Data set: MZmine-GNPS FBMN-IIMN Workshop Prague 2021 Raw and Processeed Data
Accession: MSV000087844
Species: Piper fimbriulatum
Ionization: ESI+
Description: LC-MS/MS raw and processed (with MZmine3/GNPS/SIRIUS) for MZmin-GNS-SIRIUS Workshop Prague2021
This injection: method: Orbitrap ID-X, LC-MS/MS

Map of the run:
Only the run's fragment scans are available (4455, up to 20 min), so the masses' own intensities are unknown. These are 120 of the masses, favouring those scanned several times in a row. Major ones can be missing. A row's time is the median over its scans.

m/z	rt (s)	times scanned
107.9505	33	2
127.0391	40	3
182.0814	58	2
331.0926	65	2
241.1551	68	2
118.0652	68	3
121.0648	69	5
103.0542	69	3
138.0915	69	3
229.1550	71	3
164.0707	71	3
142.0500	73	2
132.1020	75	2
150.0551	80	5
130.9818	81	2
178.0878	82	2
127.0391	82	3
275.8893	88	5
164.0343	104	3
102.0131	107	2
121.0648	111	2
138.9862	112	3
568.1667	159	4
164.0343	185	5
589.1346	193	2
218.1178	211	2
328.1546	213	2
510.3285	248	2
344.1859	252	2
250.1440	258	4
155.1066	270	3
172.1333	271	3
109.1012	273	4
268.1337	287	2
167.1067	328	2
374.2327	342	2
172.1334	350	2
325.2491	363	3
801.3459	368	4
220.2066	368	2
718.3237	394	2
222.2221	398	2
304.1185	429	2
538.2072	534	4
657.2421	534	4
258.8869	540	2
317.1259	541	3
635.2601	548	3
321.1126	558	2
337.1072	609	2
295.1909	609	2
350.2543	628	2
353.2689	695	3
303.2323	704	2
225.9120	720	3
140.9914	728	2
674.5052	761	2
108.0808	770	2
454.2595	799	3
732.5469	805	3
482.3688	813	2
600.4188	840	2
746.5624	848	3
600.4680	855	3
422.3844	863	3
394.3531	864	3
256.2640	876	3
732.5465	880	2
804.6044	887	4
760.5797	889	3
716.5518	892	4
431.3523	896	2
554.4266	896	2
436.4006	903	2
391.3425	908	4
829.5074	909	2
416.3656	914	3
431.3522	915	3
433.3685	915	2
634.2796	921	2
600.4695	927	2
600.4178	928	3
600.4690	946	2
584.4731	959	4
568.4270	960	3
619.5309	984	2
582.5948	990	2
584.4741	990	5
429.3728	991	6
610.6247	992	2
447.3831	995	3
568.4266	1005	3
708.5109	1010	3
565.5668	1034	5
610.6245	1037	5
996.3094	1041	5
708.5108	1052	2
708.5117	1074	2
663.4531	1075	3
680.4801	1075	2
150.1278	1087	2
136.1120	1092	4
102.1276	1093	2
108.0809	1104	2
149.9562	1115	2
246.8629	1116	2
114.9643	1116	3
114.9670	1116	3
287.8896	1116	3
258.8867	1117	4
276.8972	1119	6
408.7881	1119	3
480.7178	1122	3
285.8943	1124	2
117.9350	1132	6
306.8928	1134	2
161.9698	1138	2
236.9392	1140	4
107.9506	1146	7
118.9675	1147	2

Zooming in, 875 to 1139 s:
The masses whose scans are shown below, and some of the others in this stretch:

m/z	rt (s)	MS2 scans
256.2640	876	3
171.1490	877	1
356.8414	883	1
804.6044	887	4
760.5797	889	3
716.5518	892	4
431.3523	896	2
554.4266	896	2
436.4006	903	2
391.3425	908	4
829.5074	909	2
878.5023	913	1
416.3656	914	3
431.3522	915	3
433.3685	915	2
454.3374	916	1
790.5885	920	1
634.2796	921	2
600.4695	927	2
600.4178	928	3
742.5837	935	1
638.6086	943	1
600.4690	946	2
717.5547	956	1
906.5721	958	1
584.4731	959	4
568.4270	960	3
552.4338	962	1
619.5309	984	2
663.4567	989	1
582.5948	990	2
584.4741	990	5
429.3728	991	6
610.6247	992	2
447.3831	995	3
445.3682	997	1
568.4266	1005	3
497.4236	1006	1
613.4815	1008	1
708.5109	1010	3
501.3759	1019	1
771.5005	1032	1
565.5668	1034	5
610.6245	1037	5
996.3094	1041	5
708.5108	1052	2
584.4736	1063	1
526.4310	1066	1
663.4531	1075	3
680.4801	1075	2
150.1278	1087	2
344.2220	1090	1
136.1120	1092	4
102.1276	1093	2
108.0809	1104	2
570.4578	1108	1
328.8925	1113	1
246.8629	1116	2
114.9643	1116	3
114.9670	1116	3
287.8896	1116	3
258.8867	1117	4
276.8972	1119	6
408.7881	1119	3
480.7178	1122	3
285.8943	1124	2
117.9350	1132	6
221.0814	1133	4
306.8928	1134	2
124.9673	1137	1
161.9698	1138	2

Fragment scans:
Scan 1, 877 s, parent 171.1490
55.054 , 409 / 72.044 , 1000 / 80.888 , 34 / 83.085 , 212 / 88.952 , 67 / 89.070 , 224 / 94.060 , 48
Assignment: Likely formula C9H18N2O ([M+H]+, ion C9H19N2O+).
Possible structures for C9H18N2O [M+H]+ (probability):
3-Cyclohexyl-1,1-dimethylurea, CN(C)C(=O)NC1CCCCC1, p=0.27
other, p=0.73
Peak formulas, by exact mass:
55.054 C4H7+
72.044 C3H6NO+ loss of C6H13N
83.085 C6H11+ loss of C3H8N2O
89.070 C3H9N2O+ loss of C6H10

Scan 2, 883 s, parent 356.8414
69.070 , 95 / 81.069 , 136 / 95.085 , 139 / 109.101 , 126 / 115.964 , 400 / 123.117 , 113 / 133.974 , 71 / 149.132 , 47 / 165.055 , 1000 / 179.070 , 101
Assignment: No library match. No confident formula. Fragments with one fitting formula: 123.117 C9H15+, 109.101 C8H13+, 95.085 C7H11+, 81.069 C6H9+, 69.070 C5H9+.

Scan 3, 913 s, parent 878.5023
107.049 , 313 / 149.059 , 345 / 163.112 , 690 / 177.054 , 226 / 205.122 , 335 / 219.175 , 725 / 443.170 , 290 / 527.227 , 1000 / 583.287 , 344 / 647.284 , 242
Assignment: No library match. No confident formula. Fragments with one fitting formula: 163.112 C11H15O+, 107.049 C7H7O+.

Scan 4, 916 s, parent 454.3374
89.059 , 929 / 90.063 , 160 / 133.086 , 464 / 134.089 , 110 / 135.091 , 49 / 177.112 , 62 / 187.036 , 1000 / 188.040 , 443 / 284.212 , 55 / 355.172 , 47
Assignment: Ion formula probably C22H48NO8+. This spectrum alone may not be enough to confirm it.
Peak formulas, by exact mass:
89.059 C4H9O2+
133.086 C6H13O3+
177.112 C8H17O4+

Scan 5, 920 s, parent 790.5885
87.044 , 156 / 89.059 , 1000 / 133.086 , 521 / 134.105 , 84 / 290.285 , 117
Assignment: Ion formula probably C39H84NO14+.
Possible structures for C39H80O14 [M+NH4]+ (probability):
CCCCCCCCCCCCCOCCOCCOCCOCCOCCOCCOCCOCCOCCOCCOCCOCCOCCO, p=0.47
other, p=0.53
Peak formulas, by exact mass:
87.044 C4H7O2+
89.059 C4H9O2+
133.086 C6H13O3+

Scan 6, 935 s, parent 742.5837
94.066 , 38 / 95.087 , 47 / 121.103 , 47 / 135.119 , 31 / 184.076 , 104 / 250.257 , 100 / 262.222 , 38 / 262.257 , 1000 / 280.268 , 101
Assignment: Ion formula probably C42H80NO9+. Some main peaks are unassigned, so the spectrum may be mixed.

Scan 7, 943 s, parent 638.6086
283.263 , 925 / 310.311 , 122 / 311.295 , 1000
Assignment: Ion formula probably C40H80NO4+.
Peak formulas, by exact mass:
283.263 C18H35O2+
311.295 C20H39O2+

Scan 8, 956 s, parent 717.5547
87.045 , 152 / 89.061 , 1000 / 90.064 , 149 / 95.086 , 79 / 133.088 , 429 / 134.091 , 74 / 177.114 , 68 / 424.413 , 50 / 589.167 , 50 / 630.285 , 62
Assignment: Ion formula probably C36H78NO12+. What was isolated is the M+1 isotope of that ion.

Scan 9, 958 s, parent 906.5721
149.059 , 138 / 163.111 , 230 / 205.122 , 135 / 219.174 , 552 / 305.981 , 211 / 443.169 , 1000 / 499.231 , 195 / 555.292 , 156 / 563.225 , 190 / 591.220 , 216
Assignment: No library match. No confident formula. Fragments with one fitting formula: 163.111 C11H15O+.

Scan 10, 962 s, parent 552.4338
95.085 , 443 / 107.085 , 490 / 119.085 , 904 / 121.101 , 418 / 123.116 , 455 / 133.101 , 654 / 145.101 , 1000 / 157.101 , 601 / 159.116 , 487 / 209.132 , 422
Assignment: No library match. No confident formula. Fragments with one fitting formula: 159.116 C12H15+, 157.101 C12H13+, 145.101 C11H13+, 133.101 C10H13+, 123.116 C9H15+, 121.101 C9H13+, 119.085 C9H11+, 107.085 C8H11+, 95.085 C7H11+.

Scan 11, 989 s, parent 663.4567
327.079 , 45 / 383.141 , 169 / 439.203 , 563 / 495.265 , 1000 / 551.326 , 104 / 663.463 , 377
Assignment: [M+H]+ of C42H63O4P; probably Tris(2,4-di-tert-butylphenyl)phosphate, CC(C)(C)c1ccc(OP(=O)(Oc2ccc(C(C)(C)C)cc2C(C)(C)C)Oc2ccc(C(C)(C)C)cc2C(C)(C)C)c(C(C)(C)C)c1 or a near isomer. Likely class: Organic phosphoric acids and derivatives.
Possible structures for C42H63O4P [M+H]+ (probability):
Tris(2,4-di-tert-butylphenyl)phosphate, CC(C)(C)c1ccc(OP(=O)(Oc2ccc(C(C)(C)C)cc2C(C)(C)C)Oc2ccc(C(C)(C)C)cc2C(C)(C)C)c(C(C)(C)C)c1, p=0.43
tris(3,5-ditert-butylphenyl) phosphate, CC(C)(C)c1cc(OP(=O)(Oc2cc(C(C)(C)C)cc(C(C)(C)C)c2)Oc2cc(C(C)(C)C)cc(C(C)(C)C)c2)cc(C(C)(C)C)c1, p=0.03
other, p=0.54
Peak formulas, by exact mass:
383.141 C22H24O4P+
439.203 C26H32O4P+
495.265 C30H40O4P+
551.326 C34H48O4P+

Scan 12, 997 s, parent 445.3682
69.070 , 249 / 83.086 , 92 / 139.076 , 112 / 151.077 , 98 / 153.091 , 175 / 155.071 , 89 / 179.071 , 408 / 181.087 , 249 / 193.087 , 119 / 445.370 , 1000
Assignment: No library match. No confident formula. Fragments with one fitting formula: 83.086 C6H11+, 69.070 C5H9+.

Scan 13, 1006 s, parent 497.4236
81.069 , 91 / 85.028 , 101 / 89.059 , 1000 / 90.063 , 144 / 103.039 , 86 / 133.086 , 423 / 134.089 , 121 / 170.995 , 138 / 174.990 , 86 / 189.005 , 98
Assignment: Ion formula probably C26H58NO7+. What was isolated is the M+1 isotope of that ion.

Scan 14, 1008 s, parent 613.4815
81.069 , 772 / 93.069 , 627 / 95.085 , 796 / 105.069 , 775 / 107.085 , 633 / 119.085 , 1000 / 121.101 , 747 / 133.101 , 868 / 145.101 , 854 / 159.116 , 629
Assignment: Likely formula C39H64O5 ([M+H]+, ion C39H65O5+). A better scan would help confirm this.
Peak formulas, by exact mass:
81.069 C6H9+
93.069 C7H9+
95.085 C7H11+
105.069 C8H9+
107.085 C8H11+
119.085 C9H11+
121.101 C9H13+
133.101 C10H13+
145.101 C11H13+
159.116 C12H15+

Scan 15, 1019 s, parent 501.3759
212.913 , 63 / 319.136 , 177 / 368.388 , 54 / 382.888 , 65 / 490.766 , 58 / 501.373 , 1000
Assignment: Ion formula probably C26H54NaO7+. This ion alone may not settle the call.

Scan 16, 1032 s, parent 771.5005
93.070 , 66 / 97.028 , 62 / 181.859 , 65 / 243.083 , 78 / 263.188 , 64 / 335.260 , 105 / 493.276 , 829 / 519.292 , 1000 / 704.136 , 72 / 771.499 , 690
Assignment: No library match. No confident formula. Fragments with one fitting formula: 97.028 C5H5O2+, 93.070 C7H9+.

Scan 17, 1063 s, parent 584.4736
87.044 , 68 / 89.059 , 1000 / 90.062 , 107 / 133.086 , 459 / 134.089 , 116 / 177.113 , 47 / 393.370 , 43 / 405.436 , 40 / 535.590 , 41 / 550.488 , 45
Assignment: Tentatively CCCCCCCCCCCCCCOCCOCCOCCOCCOCCOCCOCCOCCO or a related isomer (C30H62O9, [M+NH4]+).
Possible structures for C30H62O9 [M+NH4]+ (probability):
CCCCCCCCCCCCCCOCCOCCOCCOCCOCCOCCOCCOCCO, p=0.35
other, p=0.65
Peak formulas, by exact mass:
87.044 C4H7O2+
89.059 C4H9O2+
133.086 C6H13O3+

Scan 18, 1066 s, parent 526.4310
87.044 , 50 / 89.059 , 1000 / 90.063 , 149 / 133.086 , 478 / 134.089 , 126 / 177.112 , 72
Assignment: Likely formula C27H56O8 ([M+NH4]+, ion C27H60NO8+).
Possible structures for C27H56O8 [M+NH4]+ (probability):
CCCCCCCCCCCCCOCCOCCOCCOCCOCCOCCOCCO, p=0.12
CCCCCCCCCCCC(C)OCCOCCOCCOCCOCCOCCOCCO (in silico), p=0.06
other, p=0.82
Peak formulas, by exact mass:
87.044 C4H7O2+

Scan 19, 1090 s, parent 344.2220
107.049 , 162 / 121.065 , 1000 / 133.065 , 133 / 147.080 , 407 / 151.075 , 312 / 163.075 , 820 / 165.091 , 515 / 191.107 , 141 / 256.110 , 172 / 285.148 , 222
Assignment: Ion formula probably C21H30NO3+.
Peak formulas, by exact mass:
107.049 C7H7O+
121.065 C8H9O+
133.065 C9H9O+
147.080 C10H11O+
151.075 C9H11O2+
163.075 C10H11O2+
165.091 C10H13O2+
191.107 C12H15O2+
256.110 C16H16O3+•
285.148 C18H21O3+ loss of C3H9N

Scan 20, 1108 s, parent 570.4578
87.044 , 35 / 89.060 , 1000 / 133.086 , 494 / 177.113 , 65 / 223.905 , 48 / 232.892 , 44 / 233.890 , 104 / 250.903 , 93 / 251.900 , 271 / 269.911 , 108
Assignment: Ion formula probably C29H64NO9+. This spectrum alone may not be enough to confirm it.
Peak formulas, by exact mass:
89.060 C4H9O2+
133.086 C6H13O3+

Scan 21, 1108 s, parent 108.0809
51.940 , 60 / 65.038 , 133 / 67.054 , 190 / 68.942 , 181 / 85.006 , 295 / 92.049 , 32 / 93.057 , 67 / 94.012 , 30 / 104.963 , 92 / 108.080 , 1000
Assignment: Composition C7H10N+; not identified further.

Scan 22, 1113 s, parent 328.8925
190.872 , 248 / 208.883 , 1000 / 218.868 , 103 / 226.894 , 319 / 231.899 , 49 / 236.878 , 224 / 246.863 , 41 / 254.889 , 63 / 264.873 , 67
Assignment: Reads as inorganic or metal-containing ion.

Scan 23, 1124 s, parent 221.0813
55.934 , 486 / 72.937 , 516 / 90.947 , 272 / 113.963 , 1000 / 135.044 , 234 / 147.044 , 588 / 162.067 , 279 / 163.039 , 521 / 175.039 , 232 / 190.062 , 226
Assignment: Composition C12H13O4+; not identified further. Possibly formed in the source.
Peak formulas, by exact mass:
135.044 C8H7O2+ loss of C4H6O2
147.044 C9H7O2+ loss of C3H6O2
162.067 C10H10O2+•
163.039 C9H7O3+ loss of C3H6O
175.039 C10H7O3+ loss of C2H6O
190.062 C11H10O3+•

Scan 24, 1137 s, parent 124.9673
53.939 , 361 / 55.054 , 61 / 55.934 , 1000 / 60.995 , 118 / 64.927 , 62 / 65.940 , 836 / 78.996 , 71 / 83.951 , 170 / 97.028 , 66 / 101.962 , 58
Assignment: Reads as inorganic or metal-containing ion.

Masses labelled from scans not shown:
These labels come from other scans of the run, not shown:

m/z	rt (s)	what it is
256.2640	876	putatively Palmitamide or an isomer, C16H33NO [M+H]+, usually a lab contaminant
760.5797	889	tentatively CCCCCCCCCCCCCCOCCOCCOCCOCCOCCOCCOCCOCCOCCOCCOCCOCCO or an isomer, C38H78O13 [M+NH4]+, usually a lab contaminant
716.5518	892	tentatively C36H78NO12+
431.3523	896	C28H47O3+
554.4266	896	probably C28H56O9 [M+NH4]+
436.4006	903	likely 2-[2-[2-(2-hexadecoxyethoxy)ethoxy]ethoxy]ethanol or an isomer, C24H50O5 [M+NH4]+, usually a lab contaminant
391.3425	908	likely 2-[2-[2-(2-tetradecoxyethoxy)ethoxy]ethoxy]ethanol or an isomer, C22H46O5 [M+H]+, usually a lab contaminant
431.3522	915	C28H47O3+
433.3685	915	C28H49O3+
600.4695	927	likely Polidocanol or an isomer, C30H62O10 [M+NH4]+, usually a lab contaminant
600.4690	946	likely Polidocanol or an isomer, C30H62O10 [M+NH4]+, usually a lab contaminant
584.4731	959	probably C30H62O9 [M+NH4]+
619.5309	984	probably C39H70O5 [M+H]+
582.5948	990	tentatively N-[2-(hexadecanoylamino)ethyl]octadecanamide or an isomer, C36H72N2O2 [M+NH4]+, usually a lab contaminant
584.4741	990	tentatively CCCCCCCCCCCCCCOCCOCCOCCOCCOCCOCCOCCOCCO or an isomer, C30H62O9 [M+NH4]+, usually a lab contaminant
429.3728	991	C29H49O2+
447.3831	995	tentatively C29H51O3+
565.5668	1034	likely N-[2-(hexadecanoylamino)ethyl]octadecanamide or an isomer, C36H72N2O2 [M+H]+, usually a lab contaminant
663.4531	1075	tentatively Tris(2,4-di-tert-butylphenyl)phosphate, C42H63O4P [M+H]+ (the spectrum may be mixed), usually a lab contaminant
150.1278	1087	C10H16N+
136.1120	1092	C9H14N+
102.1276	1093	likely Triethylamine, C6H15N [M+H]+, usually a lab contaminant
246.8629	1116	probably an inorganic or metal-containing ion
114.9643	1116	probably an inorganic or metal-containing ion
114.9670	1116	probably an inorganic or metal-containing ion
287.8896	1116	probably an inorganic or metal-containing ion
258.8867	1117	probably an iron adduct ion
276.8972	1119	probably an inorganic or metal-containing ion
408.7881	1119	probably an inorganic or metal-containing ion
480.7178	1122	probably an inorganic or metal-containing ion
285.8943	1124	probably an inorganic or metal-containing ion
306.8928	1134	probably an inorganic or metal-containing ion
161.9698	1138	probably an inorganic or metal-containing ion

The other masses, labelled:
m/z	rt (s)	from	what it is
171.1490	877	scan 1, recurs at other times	probably C9H18N2O [M+H]+ (perhaps background, or a peak's tail)
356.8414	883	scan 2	unassigned
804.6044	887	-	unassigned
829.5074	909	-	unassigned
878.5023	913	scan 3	unassigned
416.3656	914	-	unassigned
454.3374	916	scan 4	tentatively C22H48NO8+
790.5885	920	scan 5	tentatively C39H84NO14+
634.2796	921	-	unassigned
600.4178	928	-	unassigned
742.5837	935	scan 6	tentatively C42H80NO9+ (the spectrum may be mixed)
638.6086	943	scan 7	tentatively C40H80NO4+
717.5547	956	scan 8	perhaps an isotope peak of C36H78NO12+
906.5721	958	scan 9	unassigned
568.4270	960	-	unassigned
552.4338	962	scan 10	unassigned
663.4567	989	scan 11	likely Tris(2,4-di-tert-butylphenyl)phosphate or an isomer, C42H63O4P [M+H]+, usually a lab contaminant
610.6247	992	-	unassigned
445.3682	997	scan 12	unassigned
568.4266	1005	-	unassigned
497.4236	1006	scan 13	perhaps an isotope peak of C26H58NO7+
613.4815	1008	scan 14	probably C39H64O5 [M+H]+
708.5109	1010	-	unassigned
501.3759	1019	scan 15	tentatively C26H54NaO7+
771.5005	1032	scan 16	unassigned
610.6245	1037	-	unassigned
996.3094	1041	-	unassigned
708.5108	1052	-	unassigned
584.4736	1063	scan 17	tentatively CCCCCCCCCCCCCCOCCOCCOCCOCCOCCOCCOCCOCCO or an isomer, C30H62O9 [M+NH4]+, usually a lab contaminant
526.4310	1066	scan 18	probably C27H56O8 [M+NH4]+
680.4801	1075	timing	probably [M+NH4]+ of the molecule that gives 663.4531 (tentatively Tris(2,4-di-tert-butylphenyl)phosphate), usually a lab contaminant
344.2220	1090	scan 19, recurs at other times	tentatively C21H30NO3+ (perhaps background, or a peak's tail)
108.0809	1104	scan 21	probably C7H10N+
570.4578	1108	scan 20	tentatively C29H64NO9+
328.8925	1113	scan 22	probably an inorganic or metal-containing ion
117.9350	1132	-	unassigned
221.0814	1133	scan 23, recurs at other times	C12H13O4+ (perhaps background, or a peak's tail)
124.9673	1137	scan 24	probably an inorganic or metal-containing ion

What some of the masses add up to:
- At 1075 s, 2 masses probably come from one molecule, tentatively Tris(2,4-di-tert-butylphenyl)phosphate (C42H63O4P), usually a lab contaminant: 663.4531 [M+H]+ and 680.4801 [M+NH4]+.